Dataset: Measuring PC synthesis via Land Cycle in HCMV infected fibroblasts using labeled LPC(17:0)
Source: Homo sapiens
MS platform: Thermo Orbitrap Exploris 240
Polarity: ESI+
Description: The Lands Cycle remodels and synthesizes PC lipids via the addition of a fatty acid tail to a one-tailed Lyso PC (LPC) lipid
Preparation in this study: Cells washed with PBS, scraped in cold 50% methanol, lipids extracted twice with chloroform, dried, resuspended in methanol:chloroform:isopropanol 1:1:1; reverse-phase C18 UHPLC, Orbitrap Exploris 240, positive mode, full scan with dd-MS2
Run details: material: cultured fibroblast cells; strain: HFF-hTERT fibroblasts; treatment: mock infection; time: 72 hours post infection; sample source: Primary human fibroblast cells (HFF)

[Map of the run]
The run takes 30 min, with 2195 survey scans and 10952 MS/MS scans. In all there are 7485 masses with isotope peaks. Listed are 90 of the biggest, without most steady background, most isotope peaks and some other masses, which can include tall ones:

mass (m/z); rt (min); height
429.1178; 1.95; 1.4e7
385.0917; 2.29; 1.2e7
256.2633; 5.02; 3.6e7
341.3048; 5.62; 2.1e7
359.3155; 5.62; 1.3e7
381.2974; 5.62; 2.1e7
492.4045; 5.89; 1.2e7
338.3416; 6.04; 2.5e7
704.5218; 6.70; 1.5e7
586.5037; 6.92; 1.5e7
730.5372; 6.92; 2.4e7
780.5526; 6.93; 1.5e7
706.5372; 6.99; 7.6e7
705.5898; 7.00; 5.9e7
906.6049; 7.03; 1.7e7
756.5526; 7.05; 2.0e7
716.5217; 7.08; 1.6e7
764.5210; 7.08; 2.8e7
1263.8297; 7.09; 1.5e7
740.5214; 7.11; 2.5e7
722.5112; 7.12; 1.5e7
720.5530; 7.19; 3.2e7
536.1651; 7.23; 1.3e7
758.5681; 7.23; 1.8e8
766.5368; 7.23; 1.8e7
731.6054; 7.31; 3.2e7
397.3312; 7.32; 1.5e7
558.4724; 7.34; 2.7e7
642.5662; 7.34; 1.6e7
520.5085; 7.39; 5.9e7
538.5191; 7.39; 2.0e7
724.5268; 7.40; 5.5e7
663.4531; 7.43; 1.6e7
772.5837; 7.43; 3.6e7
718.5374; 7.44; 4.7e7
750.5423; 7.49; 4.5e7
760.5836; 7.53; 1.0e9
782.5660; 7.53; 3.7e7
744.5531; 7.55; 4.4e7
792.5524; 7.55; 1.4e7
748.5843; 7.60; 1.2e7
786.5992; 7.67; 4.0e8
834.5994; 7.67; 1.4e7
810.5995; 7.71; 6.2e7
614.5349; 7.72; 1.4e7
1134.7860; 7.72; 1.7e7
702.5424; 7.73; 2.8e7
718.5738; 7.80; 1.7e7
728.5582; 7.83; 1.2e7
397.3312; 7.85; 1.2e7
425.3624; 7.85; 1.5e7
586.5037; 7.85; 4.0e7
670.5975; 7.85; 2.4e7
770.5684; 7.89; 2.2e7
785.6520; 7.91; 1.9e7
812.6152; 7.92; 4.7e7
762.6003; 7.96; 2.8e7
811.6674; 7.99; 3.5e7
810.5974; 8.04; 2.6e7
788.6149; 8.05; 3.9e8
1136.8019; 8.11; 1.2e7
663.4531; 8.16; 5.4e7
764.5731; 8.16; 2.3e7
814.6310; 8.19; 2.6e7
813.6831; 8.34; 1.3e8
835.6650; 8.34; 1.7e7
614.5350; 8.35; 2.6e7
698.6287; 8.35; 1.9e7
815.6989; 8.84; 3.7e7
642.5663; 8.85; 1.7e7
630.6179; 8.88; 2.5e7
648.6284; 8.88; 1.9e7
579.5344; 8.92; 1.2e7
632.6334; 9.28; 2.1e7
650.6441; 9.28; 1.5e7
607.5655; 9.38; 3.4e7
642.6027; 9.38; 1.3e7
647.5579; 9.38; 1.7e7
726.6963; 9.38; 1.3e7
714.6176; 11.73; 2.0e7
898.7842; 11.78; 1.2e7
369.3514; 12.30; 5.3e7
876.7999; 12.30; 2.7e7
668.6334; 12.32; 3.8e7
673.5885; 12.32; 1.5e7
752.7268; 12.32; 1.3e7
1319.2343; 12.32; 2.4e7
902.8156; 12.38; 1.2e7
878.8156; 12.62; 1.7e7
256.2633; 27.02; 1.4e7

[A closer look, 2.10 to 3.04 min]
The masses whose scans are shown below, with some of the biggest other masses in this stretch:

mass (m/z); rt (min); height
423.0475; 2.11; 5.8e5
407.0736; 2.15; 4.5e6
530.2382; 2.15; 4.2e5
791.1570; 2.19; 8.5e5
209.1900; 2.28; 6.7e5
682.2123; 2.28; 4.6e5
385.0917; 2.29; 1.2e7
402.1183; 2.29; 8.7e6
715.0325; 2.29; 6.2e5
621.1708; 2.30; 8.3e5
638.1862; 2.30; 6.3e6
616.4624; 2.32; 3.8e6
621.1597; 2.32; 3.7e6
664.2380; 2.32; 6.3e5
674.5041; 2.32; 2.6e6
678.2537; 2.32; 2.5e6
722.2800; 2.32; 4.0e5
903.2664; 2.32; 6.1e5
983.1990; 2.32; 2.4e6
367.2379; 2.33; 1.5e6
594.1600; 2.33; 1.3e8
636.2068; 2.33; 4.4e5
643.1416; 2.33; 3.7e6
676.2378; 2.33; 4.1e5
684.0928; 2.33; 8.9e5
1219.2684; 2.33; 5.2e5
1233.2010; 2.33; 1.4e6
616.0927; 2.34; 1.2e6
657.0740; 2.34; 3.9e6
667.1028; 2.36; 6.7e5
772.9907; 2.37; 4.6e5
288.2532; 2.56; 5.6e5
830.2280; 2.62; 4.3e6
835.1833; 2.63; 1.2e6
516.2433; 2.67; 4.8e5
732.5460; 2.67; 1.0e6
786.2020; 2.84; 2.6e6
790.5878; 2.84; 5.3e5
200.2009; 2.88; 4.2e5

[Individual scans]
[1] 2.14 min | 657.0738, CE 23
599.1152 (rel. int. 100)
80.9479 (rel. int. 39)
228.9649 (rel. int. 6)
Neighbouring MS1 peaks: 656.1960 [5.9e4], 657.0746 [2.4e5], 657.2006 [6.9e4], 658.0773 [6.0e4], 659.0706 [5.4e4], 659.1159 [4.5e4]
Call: Reads as inorganic or metal-containing ion. A better scan would help confirm this.

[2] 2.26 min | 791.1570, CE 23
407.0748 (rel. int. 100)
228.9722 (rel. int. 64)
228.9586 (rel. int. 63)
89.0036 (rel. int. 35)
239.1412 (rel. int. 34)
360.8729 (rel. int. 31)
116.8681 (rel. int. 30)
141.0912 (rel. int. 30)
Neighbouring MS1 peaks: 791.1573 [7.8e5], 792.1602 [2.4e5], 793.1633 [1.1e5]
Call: Best ion formula, uncertain: C40H32NaO16+. This ion alone may not settle the call.

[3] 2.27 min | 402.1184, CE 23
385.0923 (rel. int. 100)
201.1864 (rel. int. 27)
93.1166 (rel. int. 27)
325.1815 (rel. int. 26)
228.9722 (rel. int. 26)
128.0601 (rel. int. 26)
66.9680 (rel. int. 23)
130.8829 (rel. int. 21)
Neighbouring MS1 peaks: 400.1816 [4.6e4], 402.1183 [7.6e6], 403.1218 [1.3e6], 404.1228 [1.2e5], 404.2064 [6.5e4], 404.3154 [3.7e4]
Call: Best ion formula, uncertain: C20H20NO8+. This ion alone may not settle the call. Some main peaks are unassigned, so the spectrum may be mixed.

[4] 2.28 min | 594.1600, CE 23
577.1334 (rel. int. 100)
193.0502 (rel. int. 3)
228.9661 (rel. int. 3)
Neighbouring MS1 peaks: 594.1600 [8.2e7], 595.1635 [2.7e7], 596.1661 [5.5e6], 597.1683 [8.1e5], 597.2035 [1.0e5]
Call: Best ion formula, uncertain: C30H28NO12+.
Fragment ions: 577.1334 C30H25O12+ (loss of NH3)

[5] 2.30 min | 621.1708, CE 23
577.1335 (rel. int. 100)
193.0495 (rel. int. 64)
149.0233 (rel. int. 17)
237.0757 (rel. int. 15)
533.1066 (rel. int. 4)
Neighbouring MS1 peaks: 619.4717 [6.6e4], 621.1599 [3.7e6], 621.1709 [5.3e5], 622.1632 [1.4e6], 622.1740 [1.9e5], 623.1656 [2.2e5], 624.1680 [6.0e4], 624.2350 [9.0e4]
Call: Candidate ion formulas, none certain: C31H29N2O12+, score 0.35. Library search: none. The spectrum may be mixed.

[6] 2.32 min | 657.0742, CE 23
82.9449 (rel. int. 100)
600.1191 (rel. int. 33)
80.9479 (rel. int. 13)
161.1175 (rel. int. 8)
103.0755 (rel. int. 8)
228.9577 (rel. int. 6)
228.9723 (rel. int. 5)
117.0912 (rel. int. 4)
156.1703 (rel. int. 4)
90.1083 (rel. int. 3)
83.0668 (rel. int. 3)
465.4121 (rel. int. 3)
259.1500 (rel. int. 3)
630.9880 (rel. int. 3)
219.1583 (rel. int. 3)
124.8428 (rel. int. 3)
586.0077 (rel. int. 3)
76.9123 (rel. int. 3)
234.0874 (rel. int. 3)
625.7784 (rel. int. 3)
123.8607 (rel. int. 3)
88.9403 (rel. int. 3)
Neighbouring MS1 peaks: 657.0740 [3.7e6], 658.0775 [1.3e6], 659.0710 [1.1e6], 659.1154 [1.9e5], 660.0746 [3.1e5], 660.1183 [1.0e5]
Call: Reads as inorganic or metal-containing ion.

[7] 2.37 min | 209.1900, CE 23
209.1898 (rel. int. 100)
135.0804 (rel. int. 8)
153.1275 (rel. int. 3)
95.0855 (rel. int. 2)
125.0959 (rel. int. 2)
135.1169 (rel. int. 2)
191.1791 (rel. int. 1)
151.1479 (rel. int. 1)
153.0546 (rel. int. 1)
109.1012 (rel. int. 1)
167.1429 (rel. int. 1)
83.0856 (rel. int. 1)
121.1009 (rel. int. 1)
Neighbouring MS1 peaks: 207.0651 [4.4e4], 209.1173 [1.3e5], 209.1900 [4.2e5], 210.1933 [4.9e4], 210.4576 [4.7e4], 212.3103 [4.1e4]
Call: Ion formula C14H25O+; adduct and structure open.
Fragment ions: 83.0856 C6H11+ | 95.0855 C7H11+ | 109.1012 C8H13+ | 121.1009 C9H13+ (loss of C5H12O) | 125.0959 C8H13O+ (loss of C6H12) | 135.1169 C10H15+ (loss of C4H10O) | 151.1479 C11H19+ (loss of C3H6O) | 153.1275 C10H17O+ (loss of C4H8) | 167.1429 C11H19O+ (loss of C3H6) | 191.1791 C14H23+ (loss of H2O) | 209.1898 precursor

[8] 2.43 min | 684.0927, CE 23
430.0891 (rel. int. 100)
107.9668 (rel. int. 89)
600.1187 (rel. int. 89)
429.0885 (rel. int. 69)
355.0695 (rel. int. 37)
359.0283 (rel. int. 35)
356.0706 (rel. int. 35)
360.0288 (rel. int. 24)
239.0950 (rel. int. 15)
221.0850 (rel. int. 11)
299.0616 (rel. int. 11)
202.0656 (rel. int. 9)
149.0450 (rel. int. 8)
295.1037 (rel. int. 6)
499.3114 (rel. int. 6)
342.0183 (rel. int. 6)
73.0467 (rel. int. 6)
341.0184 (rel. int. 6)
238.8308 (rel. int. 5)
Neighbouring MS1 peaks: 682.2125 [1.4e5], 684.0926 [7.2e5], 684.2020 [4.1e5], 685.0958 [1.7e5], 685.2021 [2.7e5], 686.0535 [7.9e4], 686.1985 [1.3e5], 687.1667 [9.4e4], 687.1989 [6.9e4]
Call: Reads as siloxane background ion. A better scan would help confirm this.

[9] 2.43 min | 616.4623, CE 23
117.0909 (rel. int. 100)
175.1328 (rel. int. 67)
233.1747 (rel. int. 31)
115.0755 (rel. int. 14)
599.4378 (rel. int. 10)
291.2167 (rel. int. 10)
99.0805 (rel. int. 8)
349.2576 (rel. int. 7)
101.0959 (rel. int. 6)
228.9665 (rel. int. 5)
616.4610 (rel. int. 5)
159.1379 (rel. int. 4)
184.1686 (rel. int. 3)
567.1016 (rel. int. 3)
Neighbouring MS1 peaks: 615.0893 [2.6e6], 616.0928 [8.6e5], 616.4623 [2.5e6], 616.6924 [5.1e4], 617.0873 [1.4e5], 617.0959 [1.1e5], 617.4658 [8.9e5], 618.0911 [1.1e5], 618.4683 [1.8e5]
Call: PPG (10), CC(O)COC(C)COC(C)COC(C)COC(C)COC(C)COC(C)COC(C)COC(C)COC(C)CO or a close isomer (C30H62O11, [M+NH4]+).
Fragment ions: 99.0805 C6H11O+ | 101.0959 C6H13O+ | 115.0755 C6H11O2+ | 117.0909 C6H13O2+ | 175.1328 C9H19O3+ | 233.1747 C12H25O4+ | 291.2167 C15H31O5+ | 599.4378 C30H63O11+ (loss of NH3) | 616.4610 precursor
Structure candidates for C30H62O11 [M+NH4]+, most likely first: PPG (10), CC(O)COC(C)COC(C)COC(C)COC(C)COC(C)COC(C)COC(C)COC(C)COC(C)CO (48%) | CC(O)COC(C)COC(C)COC(C)COC(C)COCC(C)OCC(C)OCC(C)OCC(C)OCC(C)O (10%) | something else (42%)

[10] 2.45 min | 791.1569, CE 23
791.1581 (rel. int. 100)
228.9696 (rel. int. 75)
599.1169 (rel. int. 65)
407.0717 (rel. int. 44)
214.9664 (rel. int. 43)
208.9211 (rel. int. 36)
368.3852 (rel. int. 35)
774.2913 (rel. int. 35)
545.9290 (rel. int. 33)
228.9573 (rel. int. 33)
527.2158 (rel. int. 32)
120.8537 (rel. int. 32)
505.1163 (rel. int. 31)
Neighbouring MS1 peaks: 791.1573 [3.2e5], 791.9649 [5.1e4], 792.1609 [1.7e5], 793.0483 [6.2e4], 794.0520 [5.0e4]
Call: Best ion formula, uncertain: C40H32NaO16+. This ion alone may not settle the call.

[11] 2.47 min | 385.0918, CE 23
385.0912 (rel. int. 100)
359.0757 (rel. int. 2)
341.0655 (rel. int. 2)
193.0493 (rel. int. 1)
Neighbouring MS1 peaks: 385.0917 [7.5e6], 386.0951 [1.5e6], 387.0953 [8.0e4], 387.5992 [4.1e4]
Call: This mass peaks at the same time as that of scan 3, which has this ion among its fragments, so it may be a piece formed before the scan. From this scan alone: Tentatively O=C1OCCOC(=O)c2ccc(cc2)C(=O)OCCOC(=O)c2ccc1cc2 (C20H16O8, [M+H]+).
Fragment ions: 193.0493 C10H9O4+ | 341.0655 C18H13O7+ (loss of C2H4O) | 359.0757 C18H15O8+ (loss of C2H2) | 385.0912 precursor
Structure candidates for C20H16O8 [M+H]+, most likely first: O=C1OCCOC(=O)c2ccc(cc2)C(=O)OCCOC(=O)c2ccc1cc2 (63%) | O=C1OCCOC(=O)c2cccc(c2)C(=O)OCCOC(=O)c2cccc1c2 (5%) | something else (32%)

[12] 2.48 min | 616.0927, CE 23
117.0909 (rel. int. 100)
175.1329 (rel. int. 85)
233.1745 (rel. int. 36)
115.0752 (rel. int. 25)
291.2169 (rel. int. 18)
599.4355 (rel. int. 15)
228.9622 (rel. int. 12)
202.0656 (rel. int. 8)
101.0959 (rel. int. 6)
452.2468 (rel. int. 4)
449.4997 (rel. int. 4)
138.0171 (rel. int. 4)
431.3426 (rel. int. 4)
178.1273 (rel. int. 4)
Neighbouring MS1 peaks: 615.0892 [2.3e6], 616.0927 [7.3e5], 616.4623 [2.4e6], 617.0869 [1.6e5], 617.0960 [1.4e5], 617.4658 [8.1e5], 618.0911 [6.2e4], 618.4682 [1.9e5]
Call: No formula scored well. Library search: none. The spectrum may be mixed.

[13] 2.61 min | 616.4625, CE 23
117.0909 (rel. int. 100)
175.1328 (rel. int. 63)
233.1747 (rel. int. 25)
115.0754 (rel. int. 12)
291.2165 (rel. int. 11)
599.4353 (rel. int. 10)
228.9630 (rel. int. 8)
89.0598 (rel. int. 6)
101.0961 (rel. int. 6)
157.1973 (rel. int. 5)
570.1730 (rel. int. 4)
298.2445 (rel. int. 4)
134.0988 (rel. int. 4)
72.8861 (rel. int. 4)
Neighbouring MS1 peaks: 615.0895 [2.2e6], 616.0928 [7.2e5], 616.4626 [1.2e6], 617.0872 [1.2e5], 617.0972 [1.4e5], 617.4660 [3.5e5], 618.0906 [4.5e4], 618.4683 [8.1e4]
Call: PPG (10), CC(O)COC(C)COC(C)COC(C)COC(C)COC(C)COC(C)COC(C)COC(C)COC(C)CO or a close isomer (C30H62O11, [M+NH4]+). Likely class: Organooxygen compounds.
Fragment ions: 89.0598 C4H9O2+ | 101.0961 C6H13O+ | 115.0754 C6H11O2+ | 117.0909 C6H13O2+ | 175.1328 C9H19O3+ | 233.1747 C12H25O4+ | 291.2165 C15H31O5+ | 599.4353 C30H63O11+ (loss of NH3)
Structure candidates for C30H62O11 [M+NH4]+, most likely first: PPG (10), CC(O)COC(C)COC(C)COC(C)COC(C)COC(C)COC(C)COC(C)COC(C)COC(C)CO (47%) | CC(O)COC(C)COC(C)COC(C)COC(C)COCC(C)OCC(C)OCC(C)OCC(C)OCC(C)O (10%) | something else (43%)

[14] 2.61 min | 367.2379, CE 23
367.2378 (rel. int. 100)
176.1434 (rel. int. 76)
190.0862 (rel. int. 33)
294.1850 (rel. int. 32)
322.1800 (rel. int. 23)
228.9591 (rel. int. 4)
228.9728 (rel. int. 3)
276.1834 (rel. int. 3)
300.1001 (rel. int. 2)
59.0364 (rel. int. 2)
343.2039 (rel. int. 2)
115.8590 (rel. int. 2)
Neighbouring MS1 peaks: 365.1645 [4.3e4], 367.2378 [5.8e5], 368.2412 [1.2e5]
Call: [M+H]+, C23H30N2O2, CCC(Cc1ccccc1)(C(=O)c1ccc(N2CCOCC2)cc1)N(C)C, 2-Benzyl-2-dimethylamino-1-(4-morpholinophenyl)-1-butanone [level 2].
Fragment ions: 176.1434 C12H18N+ (piece *C(CC)(Cc1ccccc1)N(C)C) | 190.0862 C11H12NO2+ (piece *C(=O)c1ccc(N2CCOCC2)cc1) | 294.1850 C20H24NO+ (loss of C3H7NO) | 322.1800 C21H24NO2+ (loss of C2H7N) | 367.2378 precursor

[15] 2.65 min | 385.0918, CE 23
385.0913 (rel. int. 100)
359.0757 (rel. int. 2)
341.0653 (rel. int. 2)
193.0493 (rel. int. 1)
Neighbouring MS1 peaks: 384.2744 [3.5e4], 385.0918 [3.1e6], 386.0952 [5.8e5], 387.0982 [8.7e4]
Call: This mass peaks at the same time as that of scan 3, which has this ion among its fragments, so it may be a piece formed before the scan. Going by this scan only: Tentatively O=C1OCCOC(=O)c2ccc(cc2)C(=O)OCCOC(=O)c2ccc1cc2 (C20H16O8, [M+H]+).
Fragment ions: 193.0493 C10H9O4+ | 341.0653 C18H13O7+ (loss of C2H4O) | 359.0757 C18H15O8+ (loss of C2H2) | 385.0913 precursor
Structure candidates for C20H16O8 [M+H]+, most likely first: O=C1OCCOC(=O)c2ccc(cc2)C(=O)OCCOC(=O)c2ccc1cc2 (63%) | O=C1OCCOC(=O)c2cccc(c2)C(=O)OCCOC(=O)c2cccc1c2 (5%) | something else (32%)

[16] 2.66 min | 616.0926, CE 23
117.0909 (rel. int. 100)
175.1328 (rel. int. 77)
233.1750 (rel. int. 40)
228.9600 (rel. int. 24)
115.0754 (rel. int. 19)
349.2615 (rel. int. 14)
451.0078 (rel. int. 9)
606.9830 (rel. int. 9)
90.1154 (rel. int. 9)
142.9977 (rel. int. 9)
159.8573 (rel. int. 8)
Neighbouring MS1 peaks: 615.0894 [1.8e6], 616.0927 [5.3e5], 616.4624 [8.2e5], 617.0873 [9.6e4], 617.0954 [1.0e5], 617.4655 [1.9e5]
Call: Candidate ion formulas, none certain: C19H28N3O16P2+, score 0.85. If right, neutral C19H27N3O16P2, [M+H]+. Under C19H28N3O16P2+: fragments: 451.0078 C17H13N2O9P2+, 175.1328 C9H19O3+, 142.9977 C5H3O5+, 117.0909 C6H13O2+, 115.0754 C6H11O2+. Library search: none. The spectrum may be mixed.

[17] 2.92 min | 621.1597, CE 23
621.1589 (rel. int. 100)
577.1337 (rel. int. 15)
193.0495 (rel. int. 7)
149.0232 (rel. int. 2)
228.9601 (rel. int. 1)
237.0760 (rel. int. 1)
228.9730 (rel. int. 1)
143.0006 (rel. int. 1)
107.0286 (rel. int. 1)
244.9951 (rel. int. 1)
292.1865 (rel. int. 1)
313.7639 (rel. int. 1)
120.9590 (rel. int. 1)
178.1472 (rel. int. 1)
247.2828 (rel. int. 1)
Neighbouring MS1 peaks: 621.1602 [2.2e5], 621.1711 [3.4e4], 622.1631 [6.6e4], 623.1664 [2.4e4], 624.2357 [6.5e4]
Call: Level 4: C23H31FN4O13P+.
Fragment ions: 107.0286 C7H4F+ | 292.1865 C12H26N3O5+ | 577.1337 C21H27FN4O12P+ (loss of C2H4O) | 621.1589 precursor

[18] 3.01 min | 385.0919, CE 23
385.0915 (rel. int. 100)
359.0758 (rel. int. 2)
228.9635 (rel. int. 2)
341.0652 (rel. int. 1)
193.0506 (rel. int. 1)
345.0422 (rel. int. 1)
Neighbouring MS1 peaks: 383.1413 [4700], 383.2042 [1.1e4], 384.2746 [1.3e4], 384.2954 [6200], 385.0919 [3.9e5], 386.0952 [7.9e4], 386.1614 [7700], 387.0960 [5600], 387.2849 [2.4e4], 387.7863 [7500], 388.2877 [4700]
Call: This mass peaks at the same time as that of scan 3, whose fragments include this mass, so it may be a piece formed before the scan. Without that clue: Best ion formula, uncertain: C20H17O8+. This ion alone may not settle the call.
Fragment ions: 341.0652 C18H13O7+ (loss of C2H4O) | 359.0758 C18H15O8+ (loss of C2H2) | 385.0915 precursor

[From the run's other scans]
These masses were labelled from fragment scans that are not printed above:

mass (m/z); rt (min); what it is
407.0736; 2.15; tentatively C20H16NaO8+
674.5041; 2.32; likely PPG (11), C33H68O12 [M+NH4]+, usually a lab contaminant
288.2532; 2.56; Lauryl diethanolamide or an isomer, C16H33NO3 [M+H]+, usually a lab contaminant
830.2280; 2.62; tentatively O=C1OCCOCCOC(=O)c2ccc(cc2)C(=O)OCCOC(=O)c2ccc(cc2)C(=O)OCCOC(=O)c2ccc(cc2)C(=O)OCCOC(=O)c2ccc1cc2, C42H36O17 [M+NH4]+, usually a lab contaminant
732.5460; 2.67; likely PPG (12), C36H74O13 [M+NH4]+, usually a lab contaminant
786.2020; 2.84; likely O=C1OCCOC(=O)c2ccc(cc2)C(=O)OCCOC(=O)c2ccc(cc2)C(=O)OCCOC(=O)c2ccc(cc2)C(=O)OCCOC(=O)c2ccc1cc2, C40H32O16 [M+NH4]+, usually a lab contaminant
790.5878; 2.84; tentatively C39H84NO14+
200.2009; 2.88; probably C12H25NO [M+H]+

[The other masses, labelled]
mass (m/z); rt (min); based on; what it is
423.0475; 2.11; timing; probably [M+K]+ of the molecule that gives 407.0736 (tentatively C20H16O8)
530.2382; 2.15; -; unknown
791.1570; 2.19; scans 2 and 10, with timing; probably [2M+Na]+ of the molecule that gives 385.0917 (C20H16O8), usually a lab contaminant
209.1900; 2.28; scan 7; C14H25O+
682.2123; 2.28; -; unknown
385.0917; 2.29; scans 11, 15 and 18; tentatively O=C1OCCOC(=O)c2ccc(cc2)C(=O)OCCOC(=O)c2ccc1cc2, C20H16O8 [M+H]+, usually a lab contaminant
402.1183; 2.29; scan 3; tentatively C20H20NO8+ (the spectrum may be mixed)
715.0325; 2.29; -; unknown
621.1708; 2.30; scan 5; unknown
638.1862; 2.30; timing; probably [M+NH4]+ of the molecule that gives 621.1597 (C23H30FN4O13P)
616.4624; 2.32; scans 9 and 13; PPG (10) or an isomer, C30H62O11 [M+NH4]+, usually a lab contaminant
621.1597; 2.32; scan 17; C23H31FN4O13P+, which with 643.1416 and 638.1862 fits [M+H]+ of C23H30FN4O13P
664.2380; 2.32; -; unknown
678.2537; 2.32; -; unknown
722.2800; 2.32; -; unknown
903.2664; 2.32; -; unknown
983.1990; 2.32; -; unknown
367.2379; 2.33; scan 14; putatively 2-Benzyl-2-dimethylamino-1-(4-morpholinophenyl)-1-butanone, C23H30N2O2 [M+H]+, usually a lab contaminant
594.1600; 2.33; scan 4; tentatively C30H28NO12+
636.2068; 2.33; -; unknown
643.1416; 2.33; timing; probably [M+Na]+ of the molecule that gives 621.1597 (C23H30FN4O13P)
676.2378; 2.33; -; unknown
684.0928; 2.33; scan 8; probably a siloxane background ion
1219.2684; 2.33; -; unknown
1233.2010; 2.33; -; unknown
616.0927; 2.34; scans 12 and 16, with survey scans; probably an isotope peak of 615.0894
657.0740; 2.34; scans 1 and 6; probably an inorganic or metal-containing ion
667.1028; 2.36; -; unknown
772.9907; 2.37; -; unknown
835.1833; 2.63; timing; probably [M+Na]+ of the molecule that gives 830.2280 (C42H36O17), usually a lab contaminant
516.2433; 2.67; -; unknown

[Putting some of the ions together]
- At 2.15 min, 2 masses probably come from one molecule, C20H16O8: 407.0736 [M+Na]+ and 423.0475 [M+K]+.
- At 2.29 min, 2 masses probably come from one molecule, tentatively O=C1OCCOC(=O)c2ccc(cc2)C(=O)OCCOC(=O)c2ccc1cc2 (C20H16O8), usually a lab contaminant: 385.0917 [M+H]+ and 791.1570 [2M+Na]+.
- At 2.32 min, 3 masses probably come from one molecule, C23H30FN4O13P: 621.1597 [M+H]+, 643.1416 [M+Na]+ and 638.1862 [M+NH4]+.
- At 2.62 min, 2 masses probably come from one molecule, tentatively O=C1OCCOCCOC(=O)c2ccc(cc2)C(=O)OCCOC(=O)c2ccc(cc2)C(=O)OCCOC(=O)c2ccc(cc2)C(=O)OCCOC(=O)c2ccc1cc2 (C42H36O17), usually a lab contaminant: 830.2280 [M+NH4]+ and 835.1833 [M+Na]+.